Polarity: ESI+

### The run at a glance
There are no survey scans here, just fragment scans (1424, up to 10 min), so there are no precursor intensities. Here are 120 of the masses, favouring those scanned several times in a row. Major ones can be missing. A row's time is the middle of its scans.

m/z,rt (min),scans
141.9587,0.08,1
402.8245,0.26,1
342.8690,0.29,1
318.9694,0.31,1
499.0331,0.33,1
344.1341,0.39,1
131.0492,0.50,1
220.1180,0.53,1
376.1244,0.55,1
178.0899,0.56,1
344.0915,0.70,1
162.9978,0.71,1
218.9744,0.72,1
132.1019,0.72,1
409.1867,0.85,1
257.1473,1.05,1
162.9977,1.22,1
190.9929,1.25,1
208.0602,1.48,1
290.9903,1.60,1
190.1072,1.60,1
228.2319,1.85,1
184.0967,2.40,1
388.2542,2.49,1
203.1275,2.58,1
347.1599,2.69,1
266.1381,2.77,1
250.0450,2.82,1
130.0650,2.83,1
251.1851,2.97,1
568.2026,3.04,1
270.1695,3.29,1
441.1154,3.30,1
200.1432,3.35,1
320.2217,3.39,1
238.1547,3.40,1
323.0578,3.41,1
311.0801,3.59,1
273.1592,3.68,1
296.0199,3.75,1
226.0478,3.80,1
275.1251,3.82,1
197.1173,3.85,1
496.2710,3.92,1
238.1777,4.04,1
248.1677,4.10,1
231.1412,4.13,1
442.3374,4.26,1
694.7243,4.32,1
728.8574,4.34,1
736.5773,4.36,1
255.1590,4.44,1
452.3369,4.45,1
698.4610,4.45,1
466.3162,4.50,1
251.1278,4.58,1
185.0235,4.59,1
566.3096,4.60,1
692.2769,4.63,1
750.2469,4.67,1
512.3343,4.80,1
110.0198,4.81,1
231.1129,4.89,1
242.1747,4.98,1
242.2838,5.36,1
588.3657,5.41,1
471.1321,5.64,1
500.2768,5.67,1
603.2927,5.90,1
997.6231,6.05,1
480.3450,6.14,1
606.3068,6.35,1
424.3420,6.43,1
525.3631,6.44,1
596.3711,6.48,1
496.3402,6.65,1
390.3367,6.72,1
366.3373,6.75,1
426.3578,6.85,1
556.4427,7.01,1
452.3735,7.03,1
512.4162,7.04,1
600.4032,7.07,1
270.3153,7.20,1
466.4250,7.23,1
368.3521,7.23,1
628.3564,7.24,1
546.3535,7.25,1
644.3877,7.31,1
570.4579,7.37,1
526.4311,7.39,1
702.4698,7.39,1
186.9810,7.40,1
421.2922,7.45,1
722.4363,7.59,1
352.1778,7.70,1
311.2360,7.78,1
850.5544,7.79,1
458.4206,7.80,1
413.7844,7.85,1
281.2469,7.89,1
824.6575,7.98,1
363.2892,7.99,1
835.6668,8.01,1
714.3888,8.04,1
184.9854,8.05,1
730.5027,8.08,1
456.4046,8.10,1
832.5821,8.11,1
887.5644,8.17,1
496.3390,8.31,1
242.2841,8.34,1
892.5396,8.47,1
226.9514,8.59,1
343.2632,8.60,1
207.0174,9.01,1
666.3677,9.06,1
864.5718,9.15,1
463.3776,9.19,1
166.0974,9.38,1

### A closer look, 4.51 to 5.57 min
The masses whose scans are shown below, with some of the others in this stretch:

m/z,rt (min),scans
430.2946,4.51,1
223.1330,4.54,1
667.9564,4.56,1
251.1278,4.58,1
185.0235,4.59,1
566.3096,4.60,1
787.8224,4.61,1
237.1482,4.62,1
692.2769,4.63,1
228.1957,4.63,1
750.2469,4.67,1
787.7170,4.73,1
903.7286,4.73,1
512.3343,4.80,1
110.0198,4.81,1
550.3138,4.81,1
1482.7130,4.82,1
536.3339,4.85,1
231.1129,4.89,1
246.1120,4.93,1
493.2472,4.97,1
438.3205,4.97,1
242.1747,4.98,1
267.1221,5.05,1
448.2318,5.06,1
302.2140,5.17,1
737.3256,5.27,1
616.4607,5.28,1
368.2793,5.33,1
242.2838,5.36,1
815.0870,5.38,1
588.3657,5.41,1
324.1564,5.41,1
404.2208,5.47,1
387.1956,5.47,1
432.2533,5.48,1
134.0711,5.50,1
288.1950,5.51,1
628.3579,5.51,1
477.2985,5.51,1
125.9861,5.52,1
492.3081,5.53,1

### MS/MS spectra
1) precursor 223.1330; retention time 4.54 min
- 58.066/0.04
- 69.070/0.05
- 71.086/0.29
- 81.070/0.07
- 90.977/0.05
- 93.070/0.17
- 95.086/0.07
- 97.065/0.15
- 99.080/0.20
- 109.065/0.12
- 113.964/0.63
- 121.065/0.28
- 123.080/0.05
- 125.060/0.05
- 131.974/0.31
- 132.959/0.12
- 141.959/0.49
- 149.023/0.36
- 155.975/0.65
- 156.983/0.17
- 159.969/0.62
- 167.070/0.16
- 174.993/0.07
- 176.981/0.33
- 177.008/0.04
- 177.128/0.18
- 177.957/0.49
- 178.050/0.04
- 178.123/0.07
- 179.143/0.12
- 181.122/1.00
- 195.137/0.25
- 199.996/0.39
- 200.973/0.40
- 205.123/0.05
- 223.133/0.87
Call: Tentative composition C13H19O3+. This ion alone may not settle the call. Some main peaks are unassigned, so the spectrum may be mixed.

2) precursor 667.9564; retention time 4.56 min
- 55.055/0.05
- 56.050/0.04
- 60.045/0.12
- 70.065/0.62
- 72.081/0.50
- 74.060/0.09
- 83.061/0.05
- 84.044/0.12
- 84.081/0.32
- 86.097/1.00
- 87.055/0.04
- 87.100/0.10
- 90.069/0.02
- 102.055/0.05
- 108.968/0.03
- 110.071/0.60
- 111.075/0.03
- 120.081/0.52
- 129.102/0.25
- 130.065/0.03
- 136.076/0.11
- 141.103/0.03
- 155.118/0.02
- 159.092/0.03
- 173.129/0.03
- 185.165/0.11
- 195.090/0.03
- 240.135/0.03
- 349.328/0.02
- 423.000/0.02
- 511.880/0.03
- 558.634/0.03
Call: Low-mass fragments fit 136.076 C8H10NO+, 129.102 C6H13N2O+, 120.081 C8H10N+, 110.071 C5H8N3+, 86.097 C5H12N+, 84.081 C5H10N+, 84.044 C4H6NO+, 83.061 C4H7N2+, 74.060 C3H8NO+, 72.081 C4H10N+, 70.065 C4H8N+, 60.045 C2H6NO+.

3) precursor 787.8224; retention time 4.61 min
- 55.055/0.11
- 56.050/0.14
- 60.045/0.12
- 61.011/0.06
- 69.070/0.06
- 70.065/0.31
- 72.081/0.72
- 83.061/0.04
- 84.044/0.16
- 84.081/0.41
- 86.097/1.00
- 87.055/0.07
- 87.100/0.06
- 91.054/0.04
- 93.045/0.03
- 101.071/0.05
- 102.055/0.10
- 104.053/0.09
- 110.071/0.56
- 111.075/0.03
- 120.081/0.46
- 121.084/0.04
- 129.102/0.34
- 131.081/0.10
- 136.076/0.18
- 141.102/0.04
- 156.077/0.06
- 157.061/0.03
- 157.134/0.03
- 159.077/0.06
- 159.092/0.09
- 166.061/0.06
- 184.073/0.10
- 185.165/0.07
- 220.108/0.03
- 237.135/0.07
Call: Low-mass fragments fit 159.092 C10H11N2+, 159.077 C6H11N2O3+, 156.077 C6H10N3O2+, 136.076 C8H10NO+, 131.081 C5H11N2O2+, 129.102 C6H13N2O+, 120.081 C8H10N+, 110.071 C5H8N3+, 102.055 C4H8NO2+, 101.071 C4H9N2O+, 87.055 C3H7N2O+, 86.097 C5H12N+, 84.081 C5H10N+, 84.044 C4H6NO+, 72.081 C4H10N+, 70.065 C4H8N+, 69.070 C5H9+, 60.045 C2H6NO+, 56.050 C3H6N+, 55.055 C4H7+.

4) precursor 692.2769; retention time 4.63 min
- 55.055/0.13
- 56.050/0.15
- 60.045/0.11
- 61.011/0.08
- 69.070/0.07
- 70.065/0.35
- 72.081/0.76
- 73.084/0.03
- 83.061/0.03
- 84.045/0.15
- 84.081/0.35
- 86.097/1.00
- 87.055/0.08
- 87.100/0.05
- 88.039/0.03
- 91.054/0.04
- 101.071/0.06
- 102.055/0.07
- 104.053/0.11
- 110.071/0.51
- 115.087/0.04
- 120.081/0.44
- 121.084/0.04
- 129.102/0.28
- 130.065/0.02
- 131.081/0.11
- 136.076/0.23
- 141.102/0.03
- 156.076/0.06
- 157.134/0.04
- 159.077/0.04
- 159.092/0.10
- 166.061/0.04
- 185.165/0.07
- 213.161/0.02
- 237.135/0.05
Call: Low-mass fragments fit 159.092 C10H11N2+, 156.076 C6H10N3O2+, 136.076 C8H10NO+, 131.081 C5H11N2O2+, 129.102 C6H13N2O+, 120.081 C8H10N+, 110.071 C5H8N3+, 102.055 C4H8NO2+, 101.071 C4H9N2O+, 87.055 C3H7N2O+, 86.097 C5H12N+, 84.081 C5H10N+, 84.045 C4H6NO+, 72.081 C4H10N+, 70.065 C4H8N+, 69.070 C5H9+, 60.045 C2H6NO+, 56.050 C3H6N+, 55.055 C4H7+.

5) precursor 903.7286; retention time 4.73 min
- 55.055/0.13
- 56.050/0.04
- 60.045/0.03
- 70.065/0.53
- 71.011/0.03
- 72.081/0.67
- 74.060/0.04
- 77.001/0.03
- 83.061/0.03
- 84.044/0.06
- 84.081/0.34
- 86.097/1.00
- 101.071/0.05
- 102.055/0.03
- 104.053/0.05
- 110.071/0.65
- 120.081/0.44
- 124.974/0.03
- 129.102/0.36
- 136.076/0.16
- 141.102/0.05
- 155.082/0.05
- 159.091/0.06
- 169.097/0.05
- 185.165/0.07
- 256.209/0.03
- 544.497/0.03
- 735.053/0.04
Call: Low-mass fragments fit 159.091 C10H11N2+, 155.082 C7H11N2O2+, 136.076 C8H10NO+, 129.102 C6H13N2O+, 120.081 C8H10N+, 110.071 C5H8N3+, 101.071 C4H9N2O+, 86.097 C5H12N+, 84.081 C5H10N+, 84.044 C4H6NO+, 72.081 C4H10N+, 70.065 C4H8N+, 55.055 C4H7+.

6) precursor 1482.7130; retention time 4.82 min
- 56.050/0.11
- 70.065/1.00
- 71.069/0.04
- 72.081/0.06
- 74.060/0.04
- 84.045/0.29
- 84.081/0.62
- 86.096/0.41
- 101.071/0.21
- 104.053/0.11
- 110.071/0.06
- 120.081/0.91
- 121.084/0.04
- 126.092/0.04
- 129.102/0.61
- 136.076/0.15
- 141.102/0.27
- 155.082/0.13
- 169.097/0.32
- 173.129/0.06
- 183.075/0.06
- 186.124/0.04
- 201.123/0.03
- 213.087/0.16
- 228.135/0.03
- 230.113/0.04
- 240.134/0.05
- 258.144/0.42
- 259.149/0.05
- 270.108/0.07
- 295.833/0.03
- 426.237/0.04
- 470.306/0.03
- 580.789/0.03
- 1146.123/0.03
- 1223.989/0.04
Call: Low-mass fragments fit 173.129 C8H17N2O2+, 155.082 C7H11N2O2+, 141.102 C7H13N2O+, 136.076 C8H10NO+, 129.102 C6H13N2O+, 120.081 C8H10N+, 110.071 C5H8N3+, 101.071 C4H9N2O+, 86.096 C5H12N+, 84.081 C5H10N+, 84.045 C4H6NO+, 72.081 C4H10N+, 70.065 C4H8N+, 56.050 C3H6N+.

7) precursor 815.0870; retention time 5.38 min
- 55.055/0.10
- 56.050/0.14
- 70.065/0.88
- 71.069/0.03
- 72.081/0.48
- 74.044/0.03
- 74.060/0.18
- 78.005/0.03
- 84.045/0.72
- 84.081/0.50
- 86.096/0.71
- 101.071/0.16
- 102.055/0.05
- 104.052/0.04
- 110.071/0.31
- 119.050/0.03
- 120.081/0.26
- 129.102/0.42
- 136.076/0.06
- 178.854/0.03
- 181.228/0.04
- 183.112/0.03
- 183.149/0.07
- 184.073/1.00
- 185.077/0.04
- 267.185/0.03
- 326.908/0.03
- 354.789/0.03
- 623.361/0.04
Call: Low-mass fragments fit 136.076 C8H10NO+, 129.102 C6H13N2O+, 120.081 C8H10N+, 110.071 C5H8N3+, 101.071 C4H9N2O+, 86.096 C5H12N+, 84.081 C5H10N+, 84.045 C4H6NO+, 74.060 C3H8NO+, 72.081 C4H10N+, 70.065 C4H8N+, 56.050 C3H6N+, 55.055 C4H7+.

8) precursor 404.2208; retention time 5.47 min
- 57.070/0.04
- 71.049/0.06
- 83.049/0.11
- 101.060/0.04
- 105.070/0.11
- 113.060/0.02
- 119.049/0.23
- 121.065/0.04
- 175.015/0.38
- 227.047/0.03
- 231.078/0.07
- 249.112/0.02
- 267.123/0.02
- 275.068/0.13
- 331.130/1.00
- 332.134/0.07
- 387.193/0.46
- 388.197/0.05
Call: Likely metal adduct ion. Confidence 0.57.

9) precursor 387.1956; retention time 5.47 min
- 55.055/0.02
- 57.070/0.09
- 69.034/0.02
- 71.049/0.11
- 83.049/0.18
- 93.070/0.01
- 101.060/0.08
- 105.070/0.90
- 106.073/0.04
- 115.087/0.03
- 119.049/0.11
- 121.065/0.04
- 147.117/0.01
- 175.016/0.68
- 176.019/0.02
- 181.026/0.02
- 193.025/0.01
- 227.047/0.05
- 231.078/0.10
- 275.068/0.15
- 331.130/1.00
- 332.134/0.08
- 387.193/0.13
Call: Low-mass fragments fit 105.070 C8H9+, 101.060 C5H9O2+, 83.049 C5H7O+, 71.049 C4H7O+, 57.070 C4H9+.

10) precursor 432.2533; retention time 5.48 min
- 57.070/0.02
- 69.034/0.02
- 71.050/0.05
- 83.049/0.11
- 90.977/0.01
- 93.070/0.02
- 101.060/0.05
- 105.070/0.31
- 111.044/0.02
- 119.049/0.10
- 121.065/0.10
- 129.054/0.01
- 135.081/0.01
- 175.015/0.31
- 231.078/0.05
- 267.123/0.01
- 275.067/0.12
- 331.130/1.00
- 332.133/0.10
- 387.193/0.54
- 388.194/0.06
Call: Low-mass fragments fit 121.065 C8H9O+, 105.070 C8H9+, 83.049 C5H7O+, 71.050 C4H7O+.

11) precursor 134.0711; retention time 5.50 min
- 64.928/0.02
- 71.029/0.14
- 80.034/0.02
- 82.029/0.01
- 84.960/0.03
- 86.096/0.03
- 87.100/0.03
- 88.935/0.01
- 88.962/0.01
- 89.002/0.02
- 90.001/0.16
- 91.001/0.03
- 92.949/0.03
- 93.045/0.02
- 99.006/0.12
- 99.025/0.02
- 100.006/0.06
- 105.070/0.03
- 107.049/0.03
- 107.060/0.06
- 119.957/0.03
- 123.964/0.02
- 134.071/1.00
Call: The ion is C7H8N3+. A better scan would help confirm this.

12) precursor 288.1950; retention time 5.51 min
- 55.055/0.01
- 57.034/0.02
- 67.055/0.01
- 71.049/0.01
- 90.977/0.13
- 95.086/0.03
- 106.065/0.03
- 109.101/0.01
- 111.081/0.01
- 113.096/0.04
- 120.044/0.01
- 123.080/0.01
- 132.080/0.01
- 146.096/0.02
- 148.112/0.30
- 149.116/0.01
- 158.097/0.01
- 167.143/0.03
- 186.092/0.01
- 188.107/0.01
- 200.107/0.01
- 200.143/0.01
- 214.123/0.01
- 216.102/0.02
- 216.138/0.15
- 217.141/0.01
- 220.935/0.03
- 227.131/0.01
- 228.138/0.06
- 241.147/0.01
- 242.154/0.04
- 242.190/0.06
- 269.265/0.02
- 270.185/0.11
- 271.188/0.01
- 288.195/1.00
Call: Mass differences fit H2O to 270.185, CH2O2 to 242.190, C2H6O to 242.154. Low-mass fragments fit 167.143 C11H19O+, 148.112 C10H14N+, 146.096 C10H12N+, 113.096 C7H13O+, 106.065 C7H8N+, 95.086 C7H11+, 57.034 C3H5O+.

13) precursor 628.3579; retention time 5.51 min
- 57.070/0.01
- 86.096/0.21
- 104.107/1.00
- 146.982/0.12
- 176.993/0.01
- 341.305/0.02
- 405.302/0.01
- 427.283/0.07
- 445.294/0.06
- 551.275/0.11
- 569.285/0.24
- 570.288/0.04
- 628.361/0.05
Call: A weak lead: PC 22:2;O, C30H56NO9P, [M+Na]+. Confidence 0.56.
Peak formulas, by exact mass:
  86.096 C5H12N+
  104.107 C5H14NO+
  146.982 C2H5NaO4P+
  569.285 C27H47NaO9P+ (C3H9N lost)
  628.361 precursor

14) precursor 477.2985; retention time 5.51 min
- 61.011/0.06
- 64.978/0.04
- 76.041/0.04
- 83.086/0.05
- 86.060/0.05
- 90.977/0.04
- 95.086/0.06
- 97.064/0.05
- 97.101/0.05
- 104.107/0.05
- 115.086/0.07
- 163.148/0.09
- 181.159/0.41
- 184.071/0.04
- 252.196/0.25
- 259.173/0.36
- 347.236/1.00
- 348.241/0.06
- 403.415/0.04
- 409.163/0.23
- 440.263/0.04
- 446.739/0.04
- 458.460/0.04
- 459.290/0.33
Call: Tentative composition C29H42NaO4+. This ion alone may not settle the call. Confidence 0.66.
Peak formulas, by exact mass:
  83.086 C6H11+
  95.086 C7H11+
  97.064 C6H9O+
  97.101 C7H13+
  163.148 C12H19+
  181.159 C12H21O+

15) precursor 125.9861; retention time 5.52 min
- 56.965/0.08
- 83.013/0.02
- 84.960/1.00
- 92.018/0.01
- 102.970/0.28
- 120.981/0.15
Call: Reads as calcium adduct ion (CaC3H4NO2+). Confidence 0.65.

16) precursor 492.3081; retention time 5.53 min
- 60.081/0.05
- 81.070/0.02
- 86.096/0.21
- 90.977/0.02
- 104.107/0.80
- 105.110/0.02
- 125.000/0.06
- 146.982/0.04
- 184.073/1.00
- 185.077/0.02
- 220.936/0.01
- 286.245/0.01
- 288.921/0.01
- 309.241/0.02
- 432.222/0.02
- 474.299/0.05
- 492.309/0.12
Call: A weak lead: LPC 16:2, C24H46NO7P, [M+H]+. Confidence 0.67.
Peak formulas, by exact mass:
  60.081 C3H10N+
  86.096 C5H12N+
  104.107 C5H14NO+
  125.000 C2H6O4P+
  184.073 C5H15NO4P+
  474.299 C24H45NO6P+ (H2O lost)
  492.309 precursor

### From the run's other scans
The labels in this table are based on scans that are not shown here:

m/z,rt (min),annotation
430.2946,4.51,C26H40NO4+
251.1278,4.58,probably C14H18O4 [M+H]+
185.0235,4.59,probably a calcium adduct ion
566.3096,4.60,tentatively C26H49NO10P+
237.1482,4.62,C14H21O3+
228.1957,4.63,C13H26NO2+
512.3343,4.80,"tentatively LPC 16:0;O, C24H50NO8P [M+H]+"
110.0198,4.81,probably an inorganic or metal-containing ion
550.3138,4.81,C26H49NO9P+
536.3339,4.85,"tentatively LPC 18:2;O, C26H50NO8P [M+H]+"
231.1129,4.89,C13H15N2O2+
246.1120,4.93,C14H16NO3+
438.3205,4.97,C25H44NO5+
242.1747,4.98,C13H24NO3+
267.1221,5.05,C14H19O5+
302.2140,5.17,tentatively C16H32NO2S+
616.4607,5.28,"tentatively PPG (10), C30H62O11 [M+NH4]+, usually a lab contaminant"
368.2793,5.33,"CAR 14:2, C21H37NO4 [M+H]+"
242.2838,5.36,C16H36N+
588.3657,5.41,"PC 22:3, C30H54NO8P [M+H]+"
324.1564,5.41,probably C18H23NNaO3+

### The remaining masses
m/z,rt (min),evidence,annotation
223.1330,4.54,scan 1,tentatively C13H19O3+ (the spectrum may be mixed)
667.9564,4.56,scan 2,not assigned
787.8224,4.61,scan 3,not assigned
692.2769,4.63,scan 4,not assigned
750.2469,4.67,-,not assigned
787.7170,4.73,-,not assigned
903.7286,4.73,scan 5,not assigned
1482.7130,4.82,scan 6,not assigned
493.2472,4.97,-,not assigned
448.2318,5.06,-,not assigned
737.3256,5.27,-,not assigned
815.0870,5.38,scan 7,not assigned
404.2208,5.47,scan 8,probably a metal adduct ion
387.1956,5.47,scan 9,not assigned
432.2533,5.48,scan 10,not assigned
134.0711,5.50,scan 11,probably C7H8N3+
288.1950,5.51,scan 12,not assigned
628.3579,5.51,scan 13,"tentatively PC 22:2;O, C30H56NO9P [M+Na]+"
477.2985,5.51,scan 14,tentatively C29H42NaO4+
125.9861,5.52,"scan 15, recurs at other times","probably a calcium adduct ion (perhaps background, or a peak's tail)"
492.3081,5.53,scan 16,"tentatively LPC 16:2, C24H46NO7P [M+H]+"